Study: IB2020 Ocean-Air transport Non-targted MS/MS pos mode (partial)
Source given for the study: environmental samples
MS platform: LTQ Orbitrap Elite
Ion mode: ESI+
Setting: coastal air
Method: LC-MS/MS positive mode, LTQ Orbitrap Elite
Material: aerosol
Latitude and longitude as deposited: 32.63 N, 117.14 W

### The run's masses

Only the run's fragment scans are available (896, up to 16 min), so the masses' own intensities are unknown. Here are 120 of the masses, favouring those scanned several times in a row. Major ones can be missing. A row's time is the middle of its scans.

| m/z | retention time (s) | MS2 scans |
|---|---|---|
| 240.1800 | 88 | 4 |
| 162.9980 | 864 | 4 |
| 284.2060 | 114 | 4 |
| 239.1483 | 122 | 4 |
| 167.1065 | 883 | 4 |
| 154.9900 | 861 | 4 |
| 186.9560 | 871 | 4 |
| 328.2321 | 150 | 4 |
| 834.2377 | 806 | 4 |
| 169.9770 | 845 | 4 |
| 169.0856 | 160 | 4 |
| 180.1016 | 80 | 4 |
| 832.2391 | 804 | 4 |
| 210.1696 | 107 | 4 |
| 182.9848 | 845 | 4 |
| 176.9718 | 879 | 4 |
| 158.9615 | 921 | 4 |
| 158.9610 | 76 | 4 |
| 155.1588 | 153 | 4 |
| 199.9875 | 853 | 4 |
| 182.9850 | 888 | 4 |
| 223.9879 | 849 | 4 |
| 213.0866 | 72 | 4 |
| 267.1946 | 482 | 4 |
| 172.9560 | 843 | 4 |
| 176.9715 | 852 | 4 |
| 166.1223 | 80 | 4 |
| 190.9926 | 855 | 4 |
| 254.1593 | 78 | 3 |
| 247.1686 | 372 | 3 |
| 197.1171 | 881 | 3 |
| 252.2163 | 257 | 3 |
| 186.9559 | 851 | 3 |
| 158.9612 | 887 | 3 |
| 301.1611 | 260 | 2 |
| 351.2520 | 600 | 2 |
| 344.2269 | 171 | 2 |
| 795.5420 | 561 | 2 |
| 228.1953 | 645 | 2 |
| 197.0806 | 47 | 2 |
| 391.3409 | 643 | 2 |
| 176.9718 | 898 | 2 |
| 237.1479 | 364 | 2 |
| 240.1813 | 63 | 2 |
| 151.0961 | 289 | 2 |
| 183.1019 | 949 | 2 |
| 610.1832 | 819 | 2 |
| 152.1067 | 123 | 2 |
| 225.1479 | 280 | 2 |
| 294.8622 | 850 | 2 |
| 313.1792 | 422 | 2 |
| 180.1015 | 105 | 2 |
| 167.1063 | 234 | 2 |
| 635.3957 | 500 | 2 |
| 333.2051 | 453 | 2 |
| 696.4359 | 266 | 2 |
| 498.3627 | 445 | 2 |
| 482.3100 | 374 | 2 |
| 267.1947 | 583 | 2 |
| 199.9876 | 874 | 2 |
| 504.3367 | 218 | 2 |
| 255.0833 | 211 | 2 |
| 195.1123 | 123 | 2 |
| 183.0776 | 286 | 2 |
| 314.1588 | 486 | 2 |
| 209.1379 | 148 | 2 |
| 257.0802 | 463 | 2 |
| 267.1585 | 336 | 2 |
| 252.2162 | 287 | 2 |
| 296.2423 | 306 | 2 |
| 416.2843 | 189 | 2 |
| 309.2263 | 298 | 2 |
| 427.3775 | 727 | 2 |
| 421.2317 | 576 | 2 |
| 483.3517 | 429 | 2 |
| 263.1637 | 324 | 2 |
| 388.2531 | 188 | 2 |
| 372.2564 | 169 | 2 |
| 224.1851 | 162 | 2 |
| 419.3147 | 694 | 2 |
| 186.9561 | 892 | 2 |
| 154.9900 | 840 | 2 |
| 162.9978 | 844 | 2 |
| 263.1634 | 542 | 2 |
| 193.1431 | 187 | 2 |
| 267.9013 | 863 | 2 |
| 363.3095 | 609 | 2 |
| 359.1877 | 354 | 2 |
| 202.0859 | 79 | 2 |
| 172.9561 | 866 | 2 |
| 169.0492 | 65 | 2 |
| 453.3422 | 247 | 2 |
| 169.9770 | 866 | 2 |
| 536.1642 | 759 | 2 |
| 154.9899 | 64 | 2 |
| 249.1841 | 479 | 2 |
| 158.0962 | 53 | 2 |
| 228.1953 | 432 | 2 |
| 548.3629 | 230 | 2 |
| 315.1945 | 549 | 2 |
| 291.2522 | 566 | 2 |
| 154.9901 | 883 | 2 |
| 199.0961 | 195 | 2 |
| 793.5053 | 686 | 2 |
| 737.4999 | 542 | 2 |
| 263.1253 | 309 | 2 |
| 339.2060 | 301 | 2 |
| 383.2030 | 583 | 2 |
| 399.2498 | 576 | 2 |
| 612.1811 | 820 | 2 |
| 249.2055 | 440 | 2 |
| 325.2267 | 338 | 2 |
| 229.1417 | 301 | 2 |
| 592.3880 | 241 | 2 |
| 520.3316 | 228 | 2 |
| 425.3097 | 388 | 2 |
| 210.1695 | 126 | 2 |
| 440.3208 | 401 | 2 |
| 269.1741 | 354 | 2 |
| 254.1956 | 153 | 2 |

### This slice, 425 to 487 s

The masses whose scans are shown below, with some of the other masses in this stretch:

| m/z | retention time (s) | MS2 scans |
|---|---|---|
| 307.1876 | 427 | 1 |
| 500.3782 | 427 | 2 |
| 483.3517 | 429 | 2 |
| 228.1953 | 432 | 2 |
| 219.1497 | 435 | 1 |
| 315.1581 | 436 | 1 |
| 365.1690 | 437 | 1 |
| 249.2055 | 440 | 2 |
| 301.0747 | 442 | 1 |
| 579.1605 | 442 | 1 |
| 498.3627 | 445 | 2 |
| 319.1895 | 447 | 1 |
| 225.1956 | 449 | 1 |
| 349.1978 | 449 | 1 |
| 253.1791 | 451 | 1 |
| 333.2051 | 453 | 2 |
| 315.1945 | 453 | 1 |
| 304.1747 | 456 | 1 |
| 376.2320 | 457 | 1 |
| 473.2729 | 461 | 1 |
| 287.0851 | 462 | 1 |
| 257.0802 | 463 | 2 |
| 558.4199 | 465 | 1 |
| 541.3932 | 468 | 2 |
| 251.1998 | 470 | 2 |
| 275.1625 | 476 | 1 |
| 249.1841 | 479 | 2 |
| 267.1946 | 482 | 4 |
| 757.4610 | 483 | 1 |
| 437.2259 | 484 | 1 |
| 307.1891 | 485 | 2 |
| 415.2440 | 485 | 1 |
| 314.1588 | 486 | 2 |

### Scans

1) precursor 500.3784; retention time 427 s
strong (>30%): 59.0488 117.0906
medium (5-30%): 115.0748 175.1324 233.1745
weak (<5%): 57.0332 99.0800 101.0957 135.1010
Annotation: [M+NH4]+ of C24H50O9, probably PPG (8), CC(O)COC(C)COC(C)COC(C)COC(C)COC(C)COC(C)COC(C)CO. Estimated probability 0.72. Likely class: Organooxygen compounds.
Peak formulas, by exact mass:
233.1745: C12H25O4+
175.1324: C9H19O3+
117.0906: C6H13O2+
115.0748: C6H11O2+
59.0488: C3H7O+
57.0332: C3H5O+
Candidates for C24H50O9 [M+NH4]+, with the chance of each:
PPG (8), CC(O)COC(C)COC(C)COC(C)COC(C)COC(C)COC(C)COC(C)CO (0.72)
CC(O)COC(C)COC(C)COC(C)COCC(C)OCC(C)OCC(C)OCC(C)O (0.06)
not listed (0.22)

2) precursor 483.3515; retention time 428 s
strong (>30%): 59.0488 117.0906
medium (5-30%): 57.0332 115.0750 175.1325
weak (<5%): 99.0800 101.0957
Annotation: Appears at about the same time as scan 1, and together they fit one molecule, C24H50O9, as [M+NH4]+ there and [M+H]+ here. Putatively PPG (8) (C24H50O9, [M+H]+): CC(O)COC(C)COC(C)COC(C)COC(C)COC(C)COC(C)COC(C)CO. (Organooxygen compounds).
Peak formulas, by exact mass:
175.1325: C9H19O3+
117.0906: C6H13O2+
115.0750: C6H11O2+
101.0957: C6H13O+
99.0800: C6H11O+
59.0488: C3H7O+
57.0332: C3H5O+

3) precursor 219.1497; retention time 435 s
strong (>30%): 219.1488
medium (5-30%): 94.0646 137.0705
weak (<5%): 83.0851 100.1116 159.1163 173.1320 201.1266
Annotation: [M+H]+ of C13H18N2O, probably 1-cyclohexyl-3-phenylurea, O=C(Nc1ccccc1)NC1CCCCC1. Estimated probability 0.76. Likely class: Benzene and substituted derivatives.
Peak formulas, by exact mass:
219.1488: C13H19N2O+ precursor
159.1163: C12H15+
137.0705: C7H9N2O+
100.1116: C6H14N+
94.0646: C6H8N+
83.0851: C6H11+
Candidates for C13H18N2O [M+H]+, with the chance of each:
1-cyclohexyl-3-phenylurea, O=C(Nc1ccccc1)NC1CCCCC1 (0.76)
not listed (0.24)

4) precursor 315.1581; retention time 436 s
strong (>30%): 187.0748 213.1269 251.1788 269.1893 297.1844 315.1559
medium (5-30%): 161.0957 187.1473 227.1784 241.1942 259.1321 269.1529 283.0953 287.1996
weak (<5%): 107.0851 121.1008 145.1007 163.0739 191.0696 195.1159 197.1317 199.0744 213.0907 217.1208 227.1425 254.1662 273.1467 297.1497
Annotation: Likely formula C19H22O4 ([M+H]+, ion C19H23O4+).

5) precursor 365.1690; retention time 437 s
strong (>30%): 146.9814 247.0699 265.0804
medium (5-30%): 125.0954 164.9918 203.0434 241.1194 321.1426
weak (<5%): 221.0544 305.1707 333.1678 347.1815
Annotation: Fragments with one fitting formula: 125.0954 C8H13O+. Tentative formulas, best first: C14H31NaO7P+, score 0.21. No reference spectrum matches.

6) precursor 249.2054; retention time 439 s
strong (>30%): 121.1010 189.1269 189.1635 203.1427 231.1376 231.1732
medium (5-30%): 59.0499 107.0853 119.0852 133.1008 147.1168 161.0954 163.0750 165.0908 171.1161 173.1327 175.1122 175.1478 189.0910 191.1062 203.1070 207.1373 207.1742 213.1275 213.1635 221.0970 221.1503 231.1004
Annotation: Ion formula probably C13H29O4+. The call may need more than this one scan.

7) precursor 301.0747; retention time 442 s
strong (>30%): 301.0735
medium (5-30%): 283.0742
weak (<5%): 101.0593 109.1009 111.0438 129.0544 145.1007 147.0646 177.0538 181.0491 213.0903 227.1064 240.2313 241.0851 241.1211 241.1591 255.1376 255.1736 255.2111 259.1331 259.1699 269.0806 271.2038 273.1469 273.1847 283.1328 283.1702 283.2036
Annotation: Fragments with one fitting formula: 147.0646 C6H11O4+, 145.1007 C11H13+, 129.0544 C6H9O3+, 111.0438 C6H7O2+, 109.1009 C8H13+, 101.0593 C5H9O2+. Formula: undetermined. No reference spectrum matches.

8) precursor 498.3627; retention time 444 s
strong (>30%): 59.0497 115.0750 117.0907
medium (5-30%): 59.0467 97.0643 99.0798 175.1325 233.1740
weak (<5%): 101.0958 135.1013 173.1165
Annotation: Likely formula C24H48O9 ([M+NH4]+, ion C24H52NO9+). Estimated probability 0.86. Likely class: Organooxygen compounds.
Peak formulas, by exact mass:
233.1740: C12H25O4+
175.1325: C9H19O3+
173.1165: C9H17O3+
117.0907: C6H13O2+
115.0750: C6H11O2+
101.0958: C6H13O+
99.0798: C6H11O+
97.0643: C6H9O+
59.0497: C3H7O+

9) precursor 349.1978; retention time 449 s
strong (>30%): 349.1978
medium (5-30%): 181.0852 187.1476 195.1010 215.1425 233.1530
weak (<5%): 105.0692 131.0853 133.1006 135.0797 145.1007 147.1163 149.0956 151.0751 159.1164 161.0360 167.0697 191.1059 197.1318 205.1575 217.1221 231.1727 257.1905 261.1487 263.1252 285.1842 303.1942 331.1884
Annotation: Ion formula probably C20H29O5+. Estimated probability 0.77.
Peak formulas, by exact mass:
349.1978: C20H29O5+ precursor
331.1884: C20H27O4+
303.1942: C19H27O3+
285.1842: C19H25O2+
261.1487: C16H21O3+
233.1530: C15H21O2+
231.1727: C16H23O+
217.1221: C14H17O2+
215.1425: C15H19O+
205.1575: C14H21O+
197.1318: C15H17+
195.1010: C11H15O3+
191.1059: C12H15O2+
187.1476: C14H19+
181.0852: C10H13O3+
167.0697: C9H11O3+
159.1164: C12H15+
151.0751: C9H11O2+
149.0956: C10H13O+
147.1163: C11H15+
145.1007: C11H13+
135.0797: C9H11O+
133.1006: C10H13+
131.0853: C10H11+
105.0692: C8H9+

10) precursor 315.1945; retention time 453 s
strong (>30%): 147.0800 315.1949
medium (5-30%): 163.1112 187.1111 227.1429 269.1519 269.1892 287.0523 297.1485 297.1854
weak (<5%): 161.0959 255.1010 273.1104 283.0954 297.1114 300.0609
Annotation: Likely formula C20H26O3 ([M+H]+, ion C20H27O3+). Estimated probability 0.75.
Peak formulas, by exact mass:
315.1949: C20H27O3+ precursor
269.1892: C19H25O+
269.1519: C18H21O2+
227.1429: C16H19O+
187.1111: C13H15O+
163.1112: C11H15O+
161.0959: C11H13O+
147.0800: C10H11O+
Candidates for C20H26O3 [M+H]+, with the chance of each:
CC(C)c1ccc2c(c1)C(=O)CC1C(C)(C(=O)O)CCCC21C (0.29)
C=C(C)c1ccc2c(c1)CCC1C(C)(CCCC1(C)C(=O)O)O2 (0.04)
12-Oxograndiflorenic acid, C=C1CC23CCC4C(C)(C(=O)O)CCCC4(C)C2=CC(=O)C1C3 (0.03)
not listed (0.64)

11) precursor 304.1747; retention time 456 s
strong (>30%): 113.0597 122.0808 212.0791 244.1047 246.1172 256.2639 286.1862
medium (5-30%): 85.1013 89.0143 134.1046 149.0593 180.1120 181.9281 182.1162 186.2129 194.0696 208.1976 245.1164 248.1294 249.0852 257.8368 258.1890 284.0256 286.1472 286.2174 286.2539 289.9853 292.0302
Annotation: Composition C14H26NO6+; not identified further. This scan alone may not settle the call.

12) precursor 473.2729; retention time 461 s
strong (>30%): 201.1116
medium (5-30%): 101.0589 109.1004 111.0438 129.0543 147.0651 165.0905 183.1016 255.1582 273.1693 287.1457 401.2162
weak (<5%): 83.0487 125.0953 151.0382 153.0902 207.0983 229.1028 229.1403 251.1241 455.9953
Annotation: Fragments with one fitting formula: 147.0651 C6H11O4+, 129.0543 C6H9O3+, 111.0438 C6H7O2+, 109.1004 C8H13+, 101.0589 C5H9O2+. Formula: undetermined. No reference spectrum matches.

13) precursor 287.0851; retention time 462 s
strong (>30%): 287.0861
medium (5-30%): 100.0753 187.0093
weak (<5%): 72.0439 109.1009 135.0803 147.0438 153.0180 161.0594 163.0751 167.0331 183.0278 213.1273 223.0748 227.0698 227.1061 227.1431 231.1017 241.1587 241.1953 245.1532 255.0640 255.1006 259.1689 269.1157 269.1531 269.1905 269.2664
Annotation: Fragments with one fitting formula: 135.0803 C9H11O+, 100.0753 C5H10NO+, 72.0439 C3H6NO+. Formula: undetermined. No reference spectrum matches.

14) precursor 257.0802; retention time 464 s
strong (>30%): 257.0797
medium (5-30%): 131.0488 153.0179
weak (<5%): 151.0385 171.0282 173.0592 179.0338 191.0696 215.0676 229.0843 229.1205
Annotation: [M+H]+ of Pinocembrin (C15H12O4); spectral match. O=C1CC(c2ccccc2)Oc2cc(O)cc(O)c21. Class: Phenylpropanoids and polyketides / Flavonoids.
Peak formulas, by exact mass:
257.0797: C15H13O4+ precursor
191.0696: C11H11O3+
179.0338: C9H7O4+
173.0592: C11H9O2+
153.0179: C7H5O4+
151.0385: C8H7O3+
131.0488: C9H7O+

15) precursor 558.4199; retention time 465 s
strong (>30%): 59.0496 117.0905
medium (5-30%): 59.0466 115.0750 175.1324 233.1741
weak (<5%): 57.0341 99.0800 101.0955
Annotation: [M+NH4]+ of C27H56O10, probably PPG (9), CC(O)COC(C)COC(C)COC(C)COC(C)COC(C)COC(C)COC(C)COC(C)CO. Estimated probability 0.70. Likely class: Organooxygen compounds.
Peak formulas, by exact mass:
233.1741: C12H25O4+
175.1324: C9H19O3+
117.0905: C6H13O2+
115.0750: C6H11O2+
99.0800: C6H11O+
59.0496: C3H7O+
Candidates for C27H56O10 [M+NH4]+, with the chance of each:
PPG (9), CC(O)COC(C)COC(C)COC(C)COC(C)COC(C)COC(C)COC(C)COC(C)CO (0.70)
not listed (0.30)

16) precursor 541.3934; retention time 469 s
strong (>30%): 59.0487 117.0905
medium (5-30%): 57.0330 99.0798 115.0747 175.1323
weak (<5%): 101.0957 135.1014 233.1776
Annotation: Comes out with scan 15, and the two masses fit one molecule, C27H56O10, as [M+NH4]+ there and [M+H]+ here. [M+H]+ of PPG (9) (C27H56O10); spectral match. C(C)(COC(C)COC(C)COC(C)COC(C)COC(C)COC(C)CO)OCC(C)OCC(C)O. (Organic oxygen compounds / Organooxygen compounds).
Peak formulas, by exact mass:
175.1323: C9H19O3+
117.0905: C6H13O2+
115.0747: C6H11O2+
101.0957: C6H13O+
99.0798: C6H11O+
59.0487: C3H7O+
57.0330: C3H5O+

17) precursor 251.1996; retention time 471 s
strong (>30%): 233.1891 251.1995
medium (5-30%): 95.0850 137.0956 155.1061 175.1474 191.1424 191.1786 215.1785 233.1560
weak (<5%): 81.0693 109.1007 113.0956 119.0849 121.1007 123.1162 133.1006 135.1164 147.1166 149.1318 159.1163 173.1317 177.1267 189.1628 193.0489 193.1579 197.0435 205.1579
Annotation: Likely formula C16H26O2 ([M+H]+, ion C16H27O2+). Estimated probability 0.77.
Peak formulas, by exact mass:
251.1995: C16H27O2+ precursor
233.1891: C16H25O+
215.1785: C16H23+
205.1579: C14H21O+
193.1579: C13H21O+
191.1786: C14H23+
191.1424: C13H19O+
189.1628: C14H21+
177.1267: C12H17O+
175.1474: C13H19+
173.1317: C13H17+
155.1061: C9H15O2+
149.1318: C11H17+
147.1166: C11H15+
137.0956: C9H13O+
135.1164: C10H15+
133.1006: C10H13+
123.1162: C9H15+
121.1007: C9H13+
119.0849: C9H11+
113.0956: C7H13O+
109.1007: C8H13+
95.0850: C7H11+
81.0693: C6H9+

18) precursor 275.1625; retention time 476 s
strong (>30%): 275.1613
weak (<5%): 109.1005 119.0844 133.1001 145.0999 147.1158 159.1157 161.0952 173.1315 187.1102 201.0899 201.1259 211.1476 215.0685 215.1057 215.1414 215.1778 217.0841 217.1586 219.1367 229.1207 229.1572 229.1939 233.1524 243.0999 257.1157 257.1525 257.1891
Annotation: Neutral losses: H2O to 257.1525, CH2O2 to 229.1572, C2H6O to 229.1207, C2H4O2 to 215.1414. Fragments with one fitting formula: 173.1315 C13H17+, 161.0952 C11H13O+, 147.1158 C11H15+, 109.1005 C8H13+. Formula: undetermined. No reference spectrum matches.

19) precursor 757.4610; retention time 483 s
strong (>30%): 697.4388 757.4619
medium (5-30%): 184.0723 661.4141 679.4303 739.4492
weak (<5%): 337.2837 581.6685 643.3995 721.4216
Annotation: Likely formula C42H64N2O10 ([M+H]+, ion C42H65N2O10+). Estimated probability 0.73.
Peak formulas, by exact mass:
757.4619: C42H65N2O10+ precursor
739.4492: C42H63N2O9+
697.4388: C40H61N2O8+
679.4303: C40H59N2O7+
Candidates for C42H64N2O10 [M+H]+, with the chance of each:
CNCCNCC1(O)C2OC(=O)C=C2C2C(CC3(O)C2(C)CCC2C3(O)CC3CC(C(C)C4CCCC4)CCC4C(O)CCC2(C=O)C34OC(C)=O)C1O (in silico) (0.05)
CNCCNCC1(O)C2OC(=O)C=C2C2C(CC3(OC(C)=O)C2(C)CCC2C3(O)CC3CC(C(C)C4CCCC4)CCC4C(O)CCC2(C=O)C34O)C1O (in silico) (0.03)
CNCCNCC1(O)C2OC(=O)C=C2C2C(CC3(O)C2(C)CCC2C3(O)CC3CC(C(C)C4CCCC4)CCC4C(OC(C)=O)CCC2(C=O)C34O)C1O (in silico) (0.03)
not listed (0.89)

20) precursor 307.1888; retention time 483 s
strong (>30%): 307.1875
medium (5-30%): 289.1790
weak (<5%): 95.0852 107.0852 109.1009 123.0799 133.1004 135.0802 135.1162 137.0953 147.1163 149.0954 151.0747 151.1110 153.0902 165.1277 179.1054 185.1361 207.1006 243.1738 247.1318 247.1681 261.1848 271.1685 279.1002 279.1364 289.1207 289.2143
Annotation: Neutral losses: H2O to 289.1790, 2 H2O to 271.1685, C2H4O2 to 247.1681, CH2O2 + H2O to 243.1738. Fragments with one fitting formula: 151.1110 C10H15O+, 149.0954 C10H13O+, 147.1163 C11H15+, 137.0953 C9H13O+, 135.1162 C10H15+, 135.0802 C9H11O+, 133.1004 C10H13+, 123.0799 C8H11O+, 109.1009 C8H13+, 107.0852 C8H11+, 95.0852 C7H11+. Formula: undetermined. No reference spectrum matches.

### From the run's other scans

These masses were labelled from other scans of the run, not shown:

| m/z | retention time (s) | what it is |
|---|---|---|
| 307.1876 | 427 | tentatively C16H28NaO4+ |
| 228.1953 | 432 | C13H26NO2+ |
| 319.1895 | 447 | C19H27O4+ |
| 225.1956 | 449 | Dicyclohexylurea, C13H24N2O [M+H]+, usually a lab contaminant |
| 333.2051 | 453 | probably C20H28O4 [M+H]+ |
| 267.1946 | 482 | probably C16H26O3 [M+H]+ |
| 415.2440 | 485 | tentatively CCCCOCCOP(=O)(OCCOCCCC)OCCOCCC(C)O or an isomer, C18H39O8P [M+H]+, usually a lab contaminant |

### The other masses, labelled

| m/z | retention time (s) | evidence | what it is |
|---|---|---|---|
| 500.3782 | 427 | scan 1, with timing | probably [M+NH4]+ of the molecule that gives 483.3517 (putatively PPG (8)), usually a lab contaminant |
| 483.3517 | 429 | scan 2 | putatively PPG (8), C24H50O9 [M+H]+, usually a lab contaminant |
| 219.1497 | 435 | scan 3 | likely 1-cyclohexyl-3-phenylurea, C13H18N2O [M+H]+ |
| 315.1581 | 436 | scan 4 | probably C19H22O4 [M+H]+ |
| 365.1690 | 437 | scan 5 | unassigned |
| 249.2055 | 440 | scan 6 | tentatively C13H29O4+ |
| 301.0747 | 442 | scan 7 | unassigned |
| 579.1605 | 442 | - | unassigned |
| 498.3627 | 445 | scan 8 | probably C24H48O9 [M+NH4]+ |
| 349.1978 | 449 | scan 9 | tentatively C20H29O5+ |
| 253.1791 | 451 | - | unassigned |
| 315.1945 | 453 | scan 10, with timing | probably [M+H-H2O]+ of the molecule that gives 333.2051 (C20H28O4) |
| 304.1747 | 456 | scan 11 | probably C14H26NO6+ |
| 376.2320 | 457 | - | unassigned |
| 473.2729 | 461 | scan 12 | unassigned |
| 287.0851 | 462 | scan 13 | unassigned |
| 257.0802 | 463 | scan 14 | putatively Pinocembrin, C15H12O4 [M+H]+ |
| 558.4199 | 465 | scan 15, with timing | probably [M+NH4]+ of the molecule that gives 541.3932 (putatively PPG (9)), usually a lab contaminant |
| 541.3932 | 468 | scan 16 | putatively PPG (9), C27H56O10 [M+H]+, usually a lab contaminant |
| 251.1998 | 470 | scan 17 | probably C16H26O2 [M+H]+ |
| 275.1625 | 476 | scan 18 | unassigned |
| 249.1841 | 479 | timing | probably [M+H-H2O]+ of the molecule that gives 267.1946 (C16H26O3) |
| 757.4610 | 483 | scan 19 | probably C42H64N2O10 [M+H]+ |
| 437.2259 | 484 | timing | probably [M+Na]+ of the molecule that gives 415.2440 (tentatively CCCCOCCOP(=O)(OCCOCCCC)OCCOCCC(C)O or an isomer), usually a lab contaminant |
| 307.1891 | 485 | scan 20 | unassigned |
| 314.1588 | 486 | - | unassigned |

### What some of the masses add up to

- At 429 s, 2 masses probably come from one molecule, putatively PPG (8) (C24H50O9), usually a lab contaminant: 483.3517 [M+H]+ and 500.3782 [M+NH4]+.
- At 453 s, 2 masses probably come from one molecule, C20H28O4: 333.2051 [M+H]+ and 315.1945 [M+H-H2O]+.
- At 468 s, 2 masses probably come from one molecule, putatively PPG (9) (C27H56O10), usually a lab contaminant: 541.3932 [M+H]+ and 558.4199 [M+NH4]+.
- At 482 s, 2 masses probably come from one molecule, C16H26O3: 267.1946 [M+H]+ and 249.1841 [M+H-H2O]+.
- At 485 s, 2 masses probably come from one molecule, tentatively CCCCOCCOP(=O)(OCCOCCCC)OCCOCCC(C)O or an isomer (C18H39O8P), usually a lab contaminant: 415.2440 [M+H]+ and 437.2259 [M+Na]+.